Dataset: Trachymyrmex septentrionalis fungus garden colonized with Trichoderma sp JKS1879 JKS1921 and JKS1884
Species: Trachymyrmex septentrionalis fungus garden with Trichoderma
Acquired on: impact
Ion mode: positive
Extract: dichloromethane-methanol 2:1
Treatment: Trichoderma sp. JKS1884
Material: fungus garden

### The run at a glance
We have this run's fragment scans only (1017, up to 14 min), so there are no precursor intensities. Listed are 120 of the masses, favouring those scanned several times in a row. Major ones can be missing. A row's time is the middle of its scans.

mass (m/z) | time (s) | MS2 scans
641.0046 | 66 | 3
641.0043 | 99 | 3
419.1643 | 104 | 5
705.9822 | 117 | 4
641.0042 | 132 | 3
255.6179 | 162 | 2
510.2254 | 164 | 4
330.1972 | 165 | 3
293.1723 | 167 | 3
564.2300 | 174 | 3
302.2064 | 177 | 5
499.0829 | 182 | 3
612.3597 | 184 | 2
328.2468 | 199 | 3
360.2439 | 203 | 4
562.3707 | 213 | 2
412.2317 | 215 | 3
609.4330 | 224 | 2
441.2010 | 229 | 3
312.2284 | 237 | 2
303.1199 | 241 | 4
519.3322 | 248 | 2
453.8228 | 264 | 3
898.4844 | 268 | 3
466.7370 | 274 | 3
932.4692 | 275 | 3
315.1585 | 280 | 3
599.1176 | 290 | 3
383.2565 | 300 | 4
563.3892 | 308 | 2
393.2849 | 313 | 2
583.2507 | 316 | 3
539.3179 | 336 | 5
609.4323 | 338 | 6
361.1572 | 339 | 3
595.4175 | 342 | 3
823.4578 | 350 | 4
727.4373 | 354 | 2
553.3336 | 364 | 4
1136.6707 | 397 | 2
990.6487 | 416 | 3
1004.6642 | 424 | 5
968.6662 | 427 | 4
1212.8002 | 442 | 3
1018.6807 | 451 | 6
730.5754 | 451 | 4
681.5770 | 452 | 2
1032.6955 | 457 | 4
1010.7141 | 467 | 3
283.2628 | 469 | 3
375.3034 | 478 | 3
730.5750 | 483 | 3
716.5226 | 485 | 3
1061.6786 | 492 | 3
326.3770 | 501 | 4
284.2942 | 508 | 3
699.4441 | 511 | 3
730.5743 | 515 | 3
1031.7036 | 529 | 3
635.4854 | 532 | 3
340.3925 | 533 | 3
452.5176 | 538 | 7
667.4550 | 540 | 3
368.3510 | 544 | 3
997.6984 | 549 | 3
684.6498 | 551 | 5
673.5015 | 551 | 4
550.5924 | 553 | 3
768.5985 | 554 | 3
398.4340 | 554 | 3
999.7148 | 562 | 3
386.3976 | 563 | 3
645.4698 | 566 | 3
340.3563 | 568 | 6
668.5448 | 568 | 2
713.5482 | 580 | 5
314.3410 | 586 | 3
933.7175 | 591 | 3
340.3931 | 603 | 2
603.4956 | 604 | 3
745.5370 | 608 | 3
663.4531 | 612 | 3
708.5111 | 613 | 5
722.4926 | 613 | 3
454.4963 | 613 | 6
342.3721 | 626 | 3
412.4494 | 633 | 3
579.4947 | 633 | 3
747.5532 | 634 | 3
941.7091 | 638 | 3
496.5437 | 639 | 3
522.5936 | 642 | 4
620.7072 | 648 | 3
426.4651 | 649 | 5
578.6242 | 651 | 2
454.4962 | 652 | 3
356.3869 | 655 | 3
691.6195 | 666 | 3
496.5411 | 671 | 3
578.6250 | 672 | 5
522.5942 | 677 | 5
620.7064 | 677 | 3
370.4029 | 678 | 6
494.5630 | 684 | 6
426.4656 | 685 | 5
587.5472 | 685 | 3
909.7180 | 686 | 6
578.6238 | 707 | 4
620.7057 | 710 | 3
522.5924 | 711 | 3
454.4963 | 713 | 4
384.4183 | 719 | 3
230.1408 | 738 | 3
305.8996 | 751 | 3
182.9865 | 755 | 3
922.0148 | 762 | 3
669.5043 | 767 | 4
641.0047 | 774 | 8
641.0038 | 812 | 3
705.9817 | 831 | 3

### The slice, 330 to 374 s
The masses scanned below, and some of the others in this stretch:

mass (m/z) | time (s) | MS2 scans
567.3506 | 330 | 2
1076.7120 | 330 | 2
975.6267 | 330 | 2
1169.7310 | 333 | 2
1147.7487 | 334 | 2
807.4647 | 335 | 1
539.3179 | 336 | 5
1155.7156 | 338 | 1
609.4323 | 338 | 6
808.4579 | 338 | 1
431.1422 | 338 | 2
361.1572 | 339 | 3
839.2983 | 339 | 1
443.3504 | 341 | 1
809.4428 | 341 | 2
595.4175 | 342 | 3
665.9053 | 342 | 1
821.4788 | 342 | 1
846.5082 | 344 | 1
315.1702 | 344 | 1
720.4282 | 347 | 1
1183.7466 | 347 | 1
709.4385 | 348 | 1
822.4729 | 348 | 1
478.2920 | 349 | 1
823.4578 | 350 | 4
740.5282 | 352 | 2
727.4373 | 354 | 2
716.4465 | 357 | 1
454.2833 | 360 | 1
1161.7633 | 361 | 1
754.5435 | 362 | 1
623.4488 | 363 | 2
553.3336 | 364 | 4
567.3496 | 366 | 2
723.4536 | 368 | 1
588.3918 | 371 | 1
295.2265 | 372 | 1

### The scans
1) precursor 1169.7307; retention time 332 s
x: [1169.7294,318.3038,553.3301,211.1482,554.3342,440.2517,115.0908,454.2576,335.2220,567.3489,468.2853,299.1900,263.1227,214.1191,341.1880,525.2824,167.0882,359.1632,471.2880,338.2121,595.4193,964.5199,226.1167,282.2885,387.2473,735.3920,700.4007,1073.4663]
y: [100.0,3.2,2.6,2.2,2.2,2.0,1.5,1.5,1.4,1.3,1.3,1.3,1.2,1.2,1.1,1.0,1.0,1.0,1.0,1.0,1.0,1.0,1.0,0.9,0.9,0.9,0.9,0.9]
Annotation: Ion C56H98N12NaO13+, likely [M+Na]+ of C56H98N12O13; structure open. This ion alone may not settle the call. Confidence 0.73.
Annotated peaks:
  1169.7294: C56H98N12NaO13+ (precursor)
  318.3038: C18H40NO3+

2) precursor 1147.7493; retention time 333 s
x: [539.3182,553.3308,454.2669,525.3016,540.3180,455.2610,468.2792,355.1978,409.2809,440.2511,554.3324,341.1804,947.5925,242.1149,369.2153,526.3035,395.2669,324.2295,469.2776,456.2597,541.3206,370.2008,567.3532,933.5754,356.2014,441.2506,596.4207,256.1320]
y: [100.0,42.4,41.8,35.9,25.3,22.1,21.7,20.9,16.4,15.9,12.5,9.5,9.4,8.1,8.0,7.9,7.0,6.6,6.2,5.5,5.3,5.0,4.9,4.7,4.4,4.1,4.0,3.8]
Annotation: Comes out with scan 1, and together they fit one molecule, C56H98N12O13, as [M+Na]+ there and [M+H]+ here. That would make the ion C56H99N12O13+.

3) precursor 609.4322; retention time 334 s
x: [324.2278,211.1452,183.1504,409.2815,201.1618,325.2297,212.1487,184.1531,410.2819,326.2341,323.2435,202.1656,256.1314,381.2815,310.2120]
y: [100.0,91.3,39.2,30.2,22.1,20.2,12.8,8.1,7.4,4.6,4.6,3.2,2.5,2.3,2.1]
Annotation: Ion C31H57N6O6+, likely [M+H]+ of C31H56N6O6; structure open. Confidence 0.82.
Annotated peaks:
  211.1452: C11H19N2O2+
  201.1618: C10H21N2O2+
  183.1504: C10H19N2O+
Possible structures for C31H56N6O6 [M+H]+ (probability):
  CCC(C)C(NC(=O)C1CCCN1)C(=O)NC(CC(C)C)C(=O)NC(C)(C)C(=O)N1CCCC1C(=O)NC(CO)C(C)C 0.13
  other 0.87

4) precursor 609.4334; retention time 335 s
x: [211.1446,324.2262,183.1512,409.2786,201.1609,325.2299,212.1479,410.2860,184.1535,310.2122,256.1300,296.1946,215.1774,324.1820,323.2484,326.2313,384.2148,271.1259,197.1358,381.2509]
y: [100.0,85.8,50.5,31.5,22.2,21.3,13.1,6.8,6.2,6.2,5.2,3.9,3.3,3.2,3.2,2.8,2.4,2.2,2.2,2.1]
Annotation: Ion C31H57N6O6+, likely [M+H]+ of C31H56N6O6; structure open. Confidence 0.82.
Annotated peaks:
  409.2786: C16H37N6O6+
  324.2262: C12H30N5O5+
  256.1300: C11H18N3O4+
  211.1446: C11H19N2O2+
  201.1609: C10H21N2O2+
  183.1512: C10H19N2O+
Possible structures for C31H56N6O6 [M+H]+ (probability):
  CCC(C)C(NC(=O)C1CCCN1)C(=O)NC(CC(C)C)C(=O)NC(C)(C)C(=O)N1CCCC1C(=O)NC(CO)C(C)C 0.13
  other 0.87

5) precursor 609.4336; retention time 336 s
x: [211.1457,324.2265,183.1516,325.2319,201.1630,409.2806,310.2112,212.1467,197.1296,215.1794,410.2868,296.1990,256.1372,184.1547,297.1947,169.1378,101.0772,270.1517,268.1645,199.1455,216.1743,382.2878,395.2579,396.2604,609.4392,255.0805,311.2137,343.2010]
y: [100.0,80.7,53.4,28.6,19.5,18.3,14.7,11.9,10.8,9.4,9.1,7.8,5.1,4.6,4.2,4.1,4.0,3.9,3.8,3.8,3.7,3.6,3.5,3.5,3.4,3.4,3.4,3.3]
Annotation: Ion C31H57N6O6+, likely [M+H]+ of C31H56N6O6; structure open. Confidence 0.80.
Annotated peaks:
  609.4392: C31H57N6O6+ (precursor)
  324.2265: C12H30N5O5+
  310.2112: C11H28N5O5+
  297.1947: C14H25N4O3+
  296.1990: C15H26N3O3+
  215.1794: C16H23+
  211.1457: C11H19N2O2+
  197.1296: C10H17N2O2+
  183.1516: C10H19N2O+
Possible structures for C31H56N6O6 [M+H]+ (probability):
  CCC(C)C(NC(=O)C1CCCN1)C(=O)NC(CC(C)C)C(=O)NC(C)(C)C(=O)N1CCCC1C(=O)NC(CO)C(C)C 0.12
  other 0.88

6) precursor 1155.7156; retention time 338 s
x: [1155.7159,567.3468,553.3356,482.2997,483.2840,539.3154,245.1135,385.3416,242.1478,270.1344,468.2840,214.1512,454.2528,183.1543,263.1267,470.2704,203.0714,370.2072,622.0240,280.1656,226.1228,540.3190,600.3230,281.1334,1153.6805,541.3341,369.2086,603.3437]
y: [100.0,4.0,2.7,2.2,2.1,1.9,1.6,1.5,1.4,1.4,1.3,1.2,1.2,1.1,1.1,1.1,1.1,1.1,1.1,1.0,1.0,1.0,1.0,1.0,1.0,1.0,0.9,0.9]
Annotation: Tentative composition C55H96N12NaO13+. This ion alone may not settle the call. Confidence 0.68.
Annotated peaks:
  1155.7159: C55H96N12NaO13+ (precursor)
  203.0714: C12H11O3+

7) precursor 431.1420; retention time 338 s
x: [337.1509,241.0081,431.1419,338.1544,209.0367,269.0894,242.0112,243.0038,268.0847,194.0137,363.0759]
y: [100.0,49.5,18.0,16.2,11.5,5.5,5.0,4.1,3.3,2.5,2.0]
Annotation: Tentative composition C20H28N2NaO3S2+.

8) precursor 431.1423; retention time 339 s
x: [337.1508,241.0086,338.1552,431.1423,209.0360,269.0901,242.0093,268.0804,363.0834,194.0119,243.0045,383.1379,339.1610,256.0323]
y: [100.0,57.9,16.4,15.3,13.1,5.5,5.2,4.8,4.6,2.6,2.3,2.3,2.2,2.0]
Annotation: Tentative composition C20H28N2NaO3S2+.

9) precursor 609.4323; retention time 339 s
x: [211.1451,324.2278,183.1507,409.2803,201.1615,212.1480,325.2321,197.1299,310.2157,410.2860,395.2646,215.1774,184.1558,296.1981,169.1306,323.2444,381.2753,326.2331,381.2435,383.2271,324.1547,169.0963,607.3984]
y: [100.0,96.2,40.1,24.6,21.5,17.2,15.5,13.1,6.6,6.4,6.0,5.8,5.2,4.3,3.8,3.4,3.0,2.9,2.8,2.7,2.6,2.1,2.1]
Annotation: Ion C31H57N6O6+, likely [M+H]+ of C31H56N6O6; structure open. Confidence 0.82.
Annotated peaks:
  296.1981: C15H26N3O3+
  215.1774: C11H23N2O2+
  211.1451: C11H19N2O2+
  201.1615: C10H21N2O2+
  197.1299: C10H17N2O2+
  183.1507: C10H19N2O+
Possible structures for C31H56N6O6 [M+H]+ (probability):
  CCC(C)C(NC(=O)C1CCCN1)C(=O)NC(CC(C)C)C(=O)NC(C)(C)C(=O)N1CCCC1C(=O)NC(CO)C(C)C 0.13
  other 0.87

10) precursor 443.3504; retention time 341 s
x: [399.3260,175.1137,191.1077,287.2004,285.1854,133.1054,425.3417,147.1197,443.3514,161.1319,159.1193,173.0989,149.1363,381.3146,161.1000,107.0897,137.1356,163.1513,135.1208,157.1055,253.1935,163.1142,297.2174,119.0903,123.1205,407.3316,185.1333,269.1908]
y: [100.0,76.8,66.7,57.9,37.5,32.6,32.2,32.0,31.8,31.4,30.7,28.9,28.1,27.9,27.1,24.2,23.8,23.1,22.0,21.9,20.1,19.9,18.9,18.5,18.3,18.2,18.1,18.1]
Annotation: Losses from the precursor: H2O to 425.3417, 2 H2O to 407.3316. No confident formula. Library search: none.

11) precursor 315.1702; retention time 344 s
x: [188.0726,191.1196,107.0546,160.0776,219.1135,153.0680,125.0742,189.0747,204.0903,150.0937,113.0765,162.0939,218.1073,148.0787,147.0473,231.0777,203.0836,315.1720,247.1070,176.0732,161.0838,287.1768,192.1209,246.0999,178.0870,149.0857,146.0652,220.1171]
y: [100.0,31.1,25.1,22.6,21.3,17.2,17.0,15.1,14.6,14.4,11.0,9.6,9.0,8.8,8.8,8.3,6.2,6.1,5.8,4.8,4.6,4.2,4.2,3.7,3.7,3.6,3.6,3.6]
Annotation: Ion C18H23N2O3+, likely [M+H]+ of C18H22N2O3; structure open. Confidence 0.82.
Annotated peaks:
  315.1720: C18H23N2O3+ (precursor)
  287.1768: C17H23N2O2+
  231.0777: C12H11N2O3+
  219.1135: C12H15N2O2+
  204.0903: C11H12N2O2+•
  203.0836: C11H11N2O2+
  191.1196: C11H15N2O+
  188.0726: C11H10NO2+
  160.0776: C10H10NO+

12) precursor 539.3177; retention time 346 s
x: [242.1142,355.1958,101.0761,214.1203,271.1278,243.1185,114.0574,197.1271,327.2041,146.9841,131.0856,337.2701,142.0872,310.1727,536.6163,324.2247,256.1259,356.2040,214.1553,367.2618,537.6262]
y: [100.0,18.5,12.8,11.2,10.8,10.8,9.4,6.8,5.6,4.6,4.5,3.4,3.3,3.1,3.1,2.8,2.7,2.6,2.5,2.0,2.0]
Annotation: Tentative composition C25H43N6O7+. Confidence 0.51.
Annotated peaks:
  355.1958: C11H27N6O7+
  327.2041: C15H27N4O4+
  271.1278: C7H19N4O7+
  242.1142: C10H16N3O4+
  214.1203: C9H16N3O3+
  131.0856: C10H11+

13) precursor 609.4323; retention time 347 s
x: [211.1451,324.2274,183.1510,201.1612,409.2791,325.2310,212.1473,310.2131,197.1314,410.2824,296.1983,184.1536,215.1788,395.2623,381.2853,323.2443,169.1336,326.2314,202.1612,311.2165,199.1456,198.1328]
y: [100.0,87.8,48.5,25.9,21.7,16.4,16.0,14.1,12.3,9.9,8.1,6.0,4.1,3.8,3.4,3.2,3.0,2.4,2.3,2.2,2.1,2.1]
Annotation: Ion C31H57N6O6+, likely [M+H]+ of C31H56N6O6; structure open. Confidence 0.82.
Annotated peaks:
  409.2791: C16H37N6O6+
  310.2131: C16H28N3O3+
  296.1983: C15H26N3O3+
  211.1451: C11H19N2O2+
  201.1612: C10H21N2O2+
  183.1510: C10H19N2O+
Possible structures for C31H56N6O6 [M+H]+ (probability):
  CCC(C)C(NC(=O)C1CCCN1)C(=O)NC(CC(C)C)C(=O)NC(C)(C)C(=O)N1CCCC1C(=O)NC(CO)C(C)C 0.13
  other 0.87

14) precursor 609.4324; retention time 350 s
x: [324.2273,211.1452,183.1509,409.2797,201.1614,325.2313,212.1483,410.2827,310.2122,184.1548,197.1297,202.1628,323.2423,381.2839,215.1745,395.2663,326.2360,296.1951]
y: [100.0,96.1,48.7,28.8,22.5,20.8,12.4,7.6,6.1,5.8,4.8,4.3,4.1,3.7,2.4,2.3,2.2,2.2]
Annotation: Ion C31H57N6O6+, likely [M+H]+ of C31H56N6O6; structure open. Confidence 0.82.
Annotated peaks:
  409.2797: C16H37N6O6+
  324.2273: C12H30N5O5+
  211.1452: C11H19N2O2+
  201.1614: C10H21N2O2+
  197.1297: C10H17N2O2+
  183.1509: C10H19N2O+
Possible structures for C31H56N6O6 [M+H]+ (probability):
  CCC(C)C(NC(=O)C1CCCN1)C(=O)NC(CC(C)C)C(=O)NC(C)(C)C(=O)N1CCCC1C(=O)NC(CO)C(C)C 0.13
  other 0.87

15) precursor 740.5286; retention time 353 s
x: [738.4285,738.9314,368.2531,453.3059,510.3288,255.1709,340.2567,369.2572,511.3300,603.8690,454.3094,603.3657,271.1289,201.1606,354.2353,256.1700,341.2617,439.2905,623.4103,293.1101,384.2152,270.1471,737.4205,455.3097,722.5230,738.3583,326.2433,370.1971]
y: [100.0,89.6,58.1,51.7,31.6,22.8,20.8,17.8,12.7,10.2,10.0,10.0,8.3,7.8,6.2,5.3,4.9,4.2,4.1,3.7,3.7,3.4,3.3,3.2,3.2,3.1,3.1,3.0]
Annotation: Ion C37H70N7O8+, likely [M+H]+ of C37H69N7O8; structure open.

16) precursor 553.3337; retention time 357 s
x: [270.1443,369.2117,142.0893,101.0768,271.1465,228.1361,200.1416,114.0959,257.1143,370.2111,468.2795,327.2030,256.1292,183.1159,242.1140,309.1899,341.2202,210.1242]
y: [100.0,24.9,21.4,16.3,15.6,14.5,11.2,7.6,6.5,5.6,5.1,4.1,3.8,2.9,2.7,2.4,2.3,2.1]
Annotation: Tentative composition C26H45N6O7+. This scan alone may not settle the call. Confidence 0.79.
Annotated peaks:
  370.2111: C16H28N5O5+
  369.2117: C12H29N6O7+
  228.1361: C10H18N3O3+

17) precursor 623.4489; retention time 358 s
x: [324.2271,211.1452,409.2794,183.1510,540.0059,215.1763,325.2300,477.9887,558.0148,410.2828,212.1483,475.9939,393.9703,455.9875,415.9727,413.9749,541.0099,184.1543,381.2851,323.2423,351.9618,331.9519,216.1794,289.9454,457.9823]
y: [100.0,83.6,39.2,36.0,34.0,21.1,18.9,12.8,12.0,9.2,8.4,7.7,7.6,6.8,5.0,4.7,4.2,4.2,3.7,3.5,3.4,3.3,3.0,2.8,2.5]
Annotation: [M+H]+ of C32H58N6O6; a weak lead is CCC(C)C(NC(=O)C1CCCN1)C(=O)NC(CC(C)C)C(=O)NC(C)(C)C(=O)N1CCCC1C(=O)NC(CO)CC(C)C or something close to it. Confidence 0.50.
Annotated peaks:
  409.2794: C16H37N6O6+
  324.2271: C12H30N5O5+
  215.1763: C11H23N2O2+
  211.1452: C11H19N2O2+
  183.1510: C10H19N2O+
Possible structures for C32H58N6O6 [M+H]+ (probability):
  CCC(C)C(NC(=O)C1CCCN1)C(=O)NC(CC(C)C)C(=O)NC(C)(C)C(=O)N1CCCC1C(=O)NC(CO)CC(C)C 0.20
  other 0.80

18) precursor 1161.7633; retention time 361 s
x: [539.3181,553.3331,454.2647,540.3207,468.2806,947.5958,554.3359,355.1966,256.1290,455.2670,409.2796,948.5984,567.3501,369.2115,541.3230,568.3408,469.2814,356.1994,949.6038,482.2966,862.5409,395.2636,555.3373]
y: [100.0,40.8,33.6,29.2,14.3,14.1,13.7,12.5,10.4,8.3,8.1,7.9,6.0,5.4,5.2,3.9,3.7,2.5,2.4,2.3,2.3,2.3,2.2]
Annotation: No confident formula. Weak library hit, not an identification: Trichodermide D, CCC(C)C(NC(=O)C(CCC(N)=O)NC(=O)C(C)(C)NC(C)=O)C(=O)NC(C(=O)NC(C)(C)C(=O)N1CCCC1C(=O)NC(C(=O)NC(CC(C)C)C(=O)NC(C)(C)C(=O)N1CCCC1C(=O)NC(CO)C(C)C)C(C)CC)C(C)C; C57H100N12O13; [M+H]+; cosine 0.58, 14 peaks.

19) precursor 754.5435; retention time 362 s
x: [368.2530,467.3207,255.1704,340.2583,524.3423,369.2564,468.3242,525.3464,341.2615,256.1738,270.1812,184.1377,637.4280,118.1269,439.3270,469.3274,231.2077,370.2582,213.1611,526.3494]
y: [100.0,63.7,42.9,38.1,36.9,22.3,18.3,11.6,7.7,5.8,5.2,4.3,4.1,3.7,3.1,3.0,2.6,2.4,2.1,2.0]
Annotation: [M+H]+ of C38H71N7O8; a weak lead is Hypocrin NPDG C, CCCCCCCC(=O)NC(C)(C)C(=O)NCC(=O)NC(CC(C)C)C(=O)NC(C)(C)C(=O)NCC(=O)NC(C(=O)NC(CO)CC(C)C)C(C)CC or something close to it. Confidence 0.52. Class: Polypeptides.
Annotated peaks:
  637.4280: C32H57N6O7+
  524.3423: C21H46N7O8+
  467.3207: C19H43N6O7+
  368.2530: C14H34N5O6+
  340.2583: C13H34N5O5+

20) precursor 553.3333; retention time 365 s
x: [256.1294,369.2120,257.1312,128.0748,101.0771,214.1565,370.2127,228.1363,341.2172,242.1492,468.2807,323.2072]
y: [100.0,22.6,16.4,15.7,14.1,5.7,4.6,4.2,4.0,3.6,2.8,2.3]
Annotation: Tentative composition C26H45N6O7+. This scan alone may not settle the call. Confidence 0.74.
Annotated peaks:
  369.2120: C12H29N6O7+
  256.1294: C11H18N3O4+
  228.1363: C10H18N3O3+
  214.1565: C10H20N3O2+

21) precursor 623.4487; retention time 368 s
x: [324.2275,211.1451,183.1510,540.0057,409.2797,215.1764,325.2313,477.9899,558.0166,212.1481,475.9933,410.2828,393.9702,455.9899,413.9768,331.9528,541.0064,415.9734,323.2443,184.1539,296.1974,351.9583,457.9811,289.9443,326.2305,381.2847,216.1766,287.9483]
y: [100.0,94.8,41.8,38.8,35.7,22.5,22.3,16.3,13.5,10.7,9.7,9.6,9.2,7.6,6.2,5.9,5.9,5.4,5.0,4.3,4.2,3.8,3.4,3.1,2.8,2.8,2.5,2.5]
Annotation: [M+H]+ of C32H58N6O6; a weak lead is CCC(C)C(NC(=O)C1CCCN1)C(=O)NC(CC(C)C)C(=O)NC(C)(C)C(=O)N1CCCC1C(=O)NC(CO)CC(C)C or something close to it. Confidence 0.50.
Annotated peaks:
  409.2797: C16H37N6O6+
  296.1974: C15H26N3O3+
  215.1764: C11H23N2O2+
  211.1451: C11H19N2O2+
  183.1510: C10H19N2O+
Possible structures for C32H58N6O6 [M+H]+ (probability):
  CCC(C)C(NC(=O)C1CCCN1)C(=O)NC(CC(C)C)C(=O)NC(C)(C)C(=O)N1CCCC1C(=O)NC(CO)CC(C)C 0.20
  other 0.80

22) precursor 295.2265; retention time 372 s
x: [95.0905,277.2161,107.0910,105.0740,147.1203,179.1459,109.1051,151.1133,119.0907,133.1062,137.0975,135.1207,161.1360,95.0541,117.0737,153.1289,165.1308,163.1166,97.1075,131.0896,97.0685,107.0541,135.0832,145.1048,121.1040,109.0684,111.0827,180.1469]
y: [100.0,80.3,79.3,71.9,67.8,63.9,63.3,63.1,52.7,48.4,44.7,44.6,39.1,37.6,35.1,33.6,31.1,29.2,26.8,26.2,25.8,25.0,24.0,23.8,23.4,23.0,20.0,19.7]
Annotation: Composition C18H31O3+; not identified further. This scan alone may not settle the call. Much of the strong signal is not assigned to this ion.

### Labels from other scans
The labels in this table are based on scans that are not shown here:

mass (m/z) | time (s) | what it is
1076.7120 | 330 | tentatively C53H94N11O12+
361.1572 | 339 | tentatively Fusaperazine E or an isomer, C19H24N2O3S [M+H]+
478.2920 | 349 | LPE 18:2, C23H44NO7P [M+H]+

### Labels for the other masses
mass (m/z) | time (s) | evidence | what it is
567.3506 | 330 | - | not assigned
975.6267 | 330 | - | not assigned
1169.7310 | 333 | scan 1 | probably C56H98N12O13 [M+Na]+
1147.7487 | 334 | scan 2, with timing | probably [M+H]+ of the molecule that gives 1169.7310 (C56H98N12O13)
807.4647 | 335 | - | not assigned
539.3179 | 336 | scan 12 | tentatively C25H43N6O7+
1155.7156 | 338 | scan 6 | tentatively C55H96N12NaO13+
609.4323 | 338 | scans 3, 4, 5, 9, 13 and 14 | probably C31H56N6O6 [M+H]+
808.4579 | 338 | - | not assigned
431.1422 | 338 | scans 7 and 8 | tentatively C20H28N2NaO3S2+
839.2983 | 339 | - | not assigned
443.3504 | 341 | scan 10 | not assigned
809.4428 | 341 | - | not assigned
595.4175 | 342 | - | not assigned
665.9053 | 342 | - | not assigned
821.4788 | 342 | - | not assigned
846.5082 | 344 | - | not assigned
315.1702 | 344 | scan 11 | probably C18H22N2O3 [M+H]+
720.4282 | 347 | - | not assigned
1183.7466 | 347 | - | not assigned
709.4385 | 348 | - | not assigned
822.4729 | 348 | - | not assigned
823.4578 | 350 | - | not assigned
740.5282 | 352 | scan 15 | probably C37H69N7O8 [M+H]+
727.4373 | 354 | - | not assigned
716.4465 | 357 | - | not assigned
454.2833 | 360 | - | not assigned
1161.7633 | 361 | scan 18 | not assigned
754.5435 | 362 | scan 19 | tentatively Hypocrin NPDG C or an isomer, C38H71N7O8 [M+H]+
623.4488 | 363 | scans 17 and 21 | tentatively CCC(C)C(NC(=O)C1CCCN1)C(=O)NC(CC(C)C)C(=O)NC(C)(C)C(=O)N1CCCC1C(=O)NC(CO)CC(C)C or an isomer, C32H58N6O6 [M+H]+
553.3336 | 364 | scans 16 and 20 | tentatively C26H45N6O7+
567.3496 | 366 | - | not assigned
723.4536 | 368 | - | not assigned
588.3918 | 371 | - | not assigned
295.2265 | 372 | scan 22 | probably C18H31O3+ (the spectrum may be mixed)

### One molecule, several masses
- At 333 s, 2 masses probably come from one molecule, C56H98N12O13: 1169.7310 [M+Na]+ and 1147.7487 [M+H]+.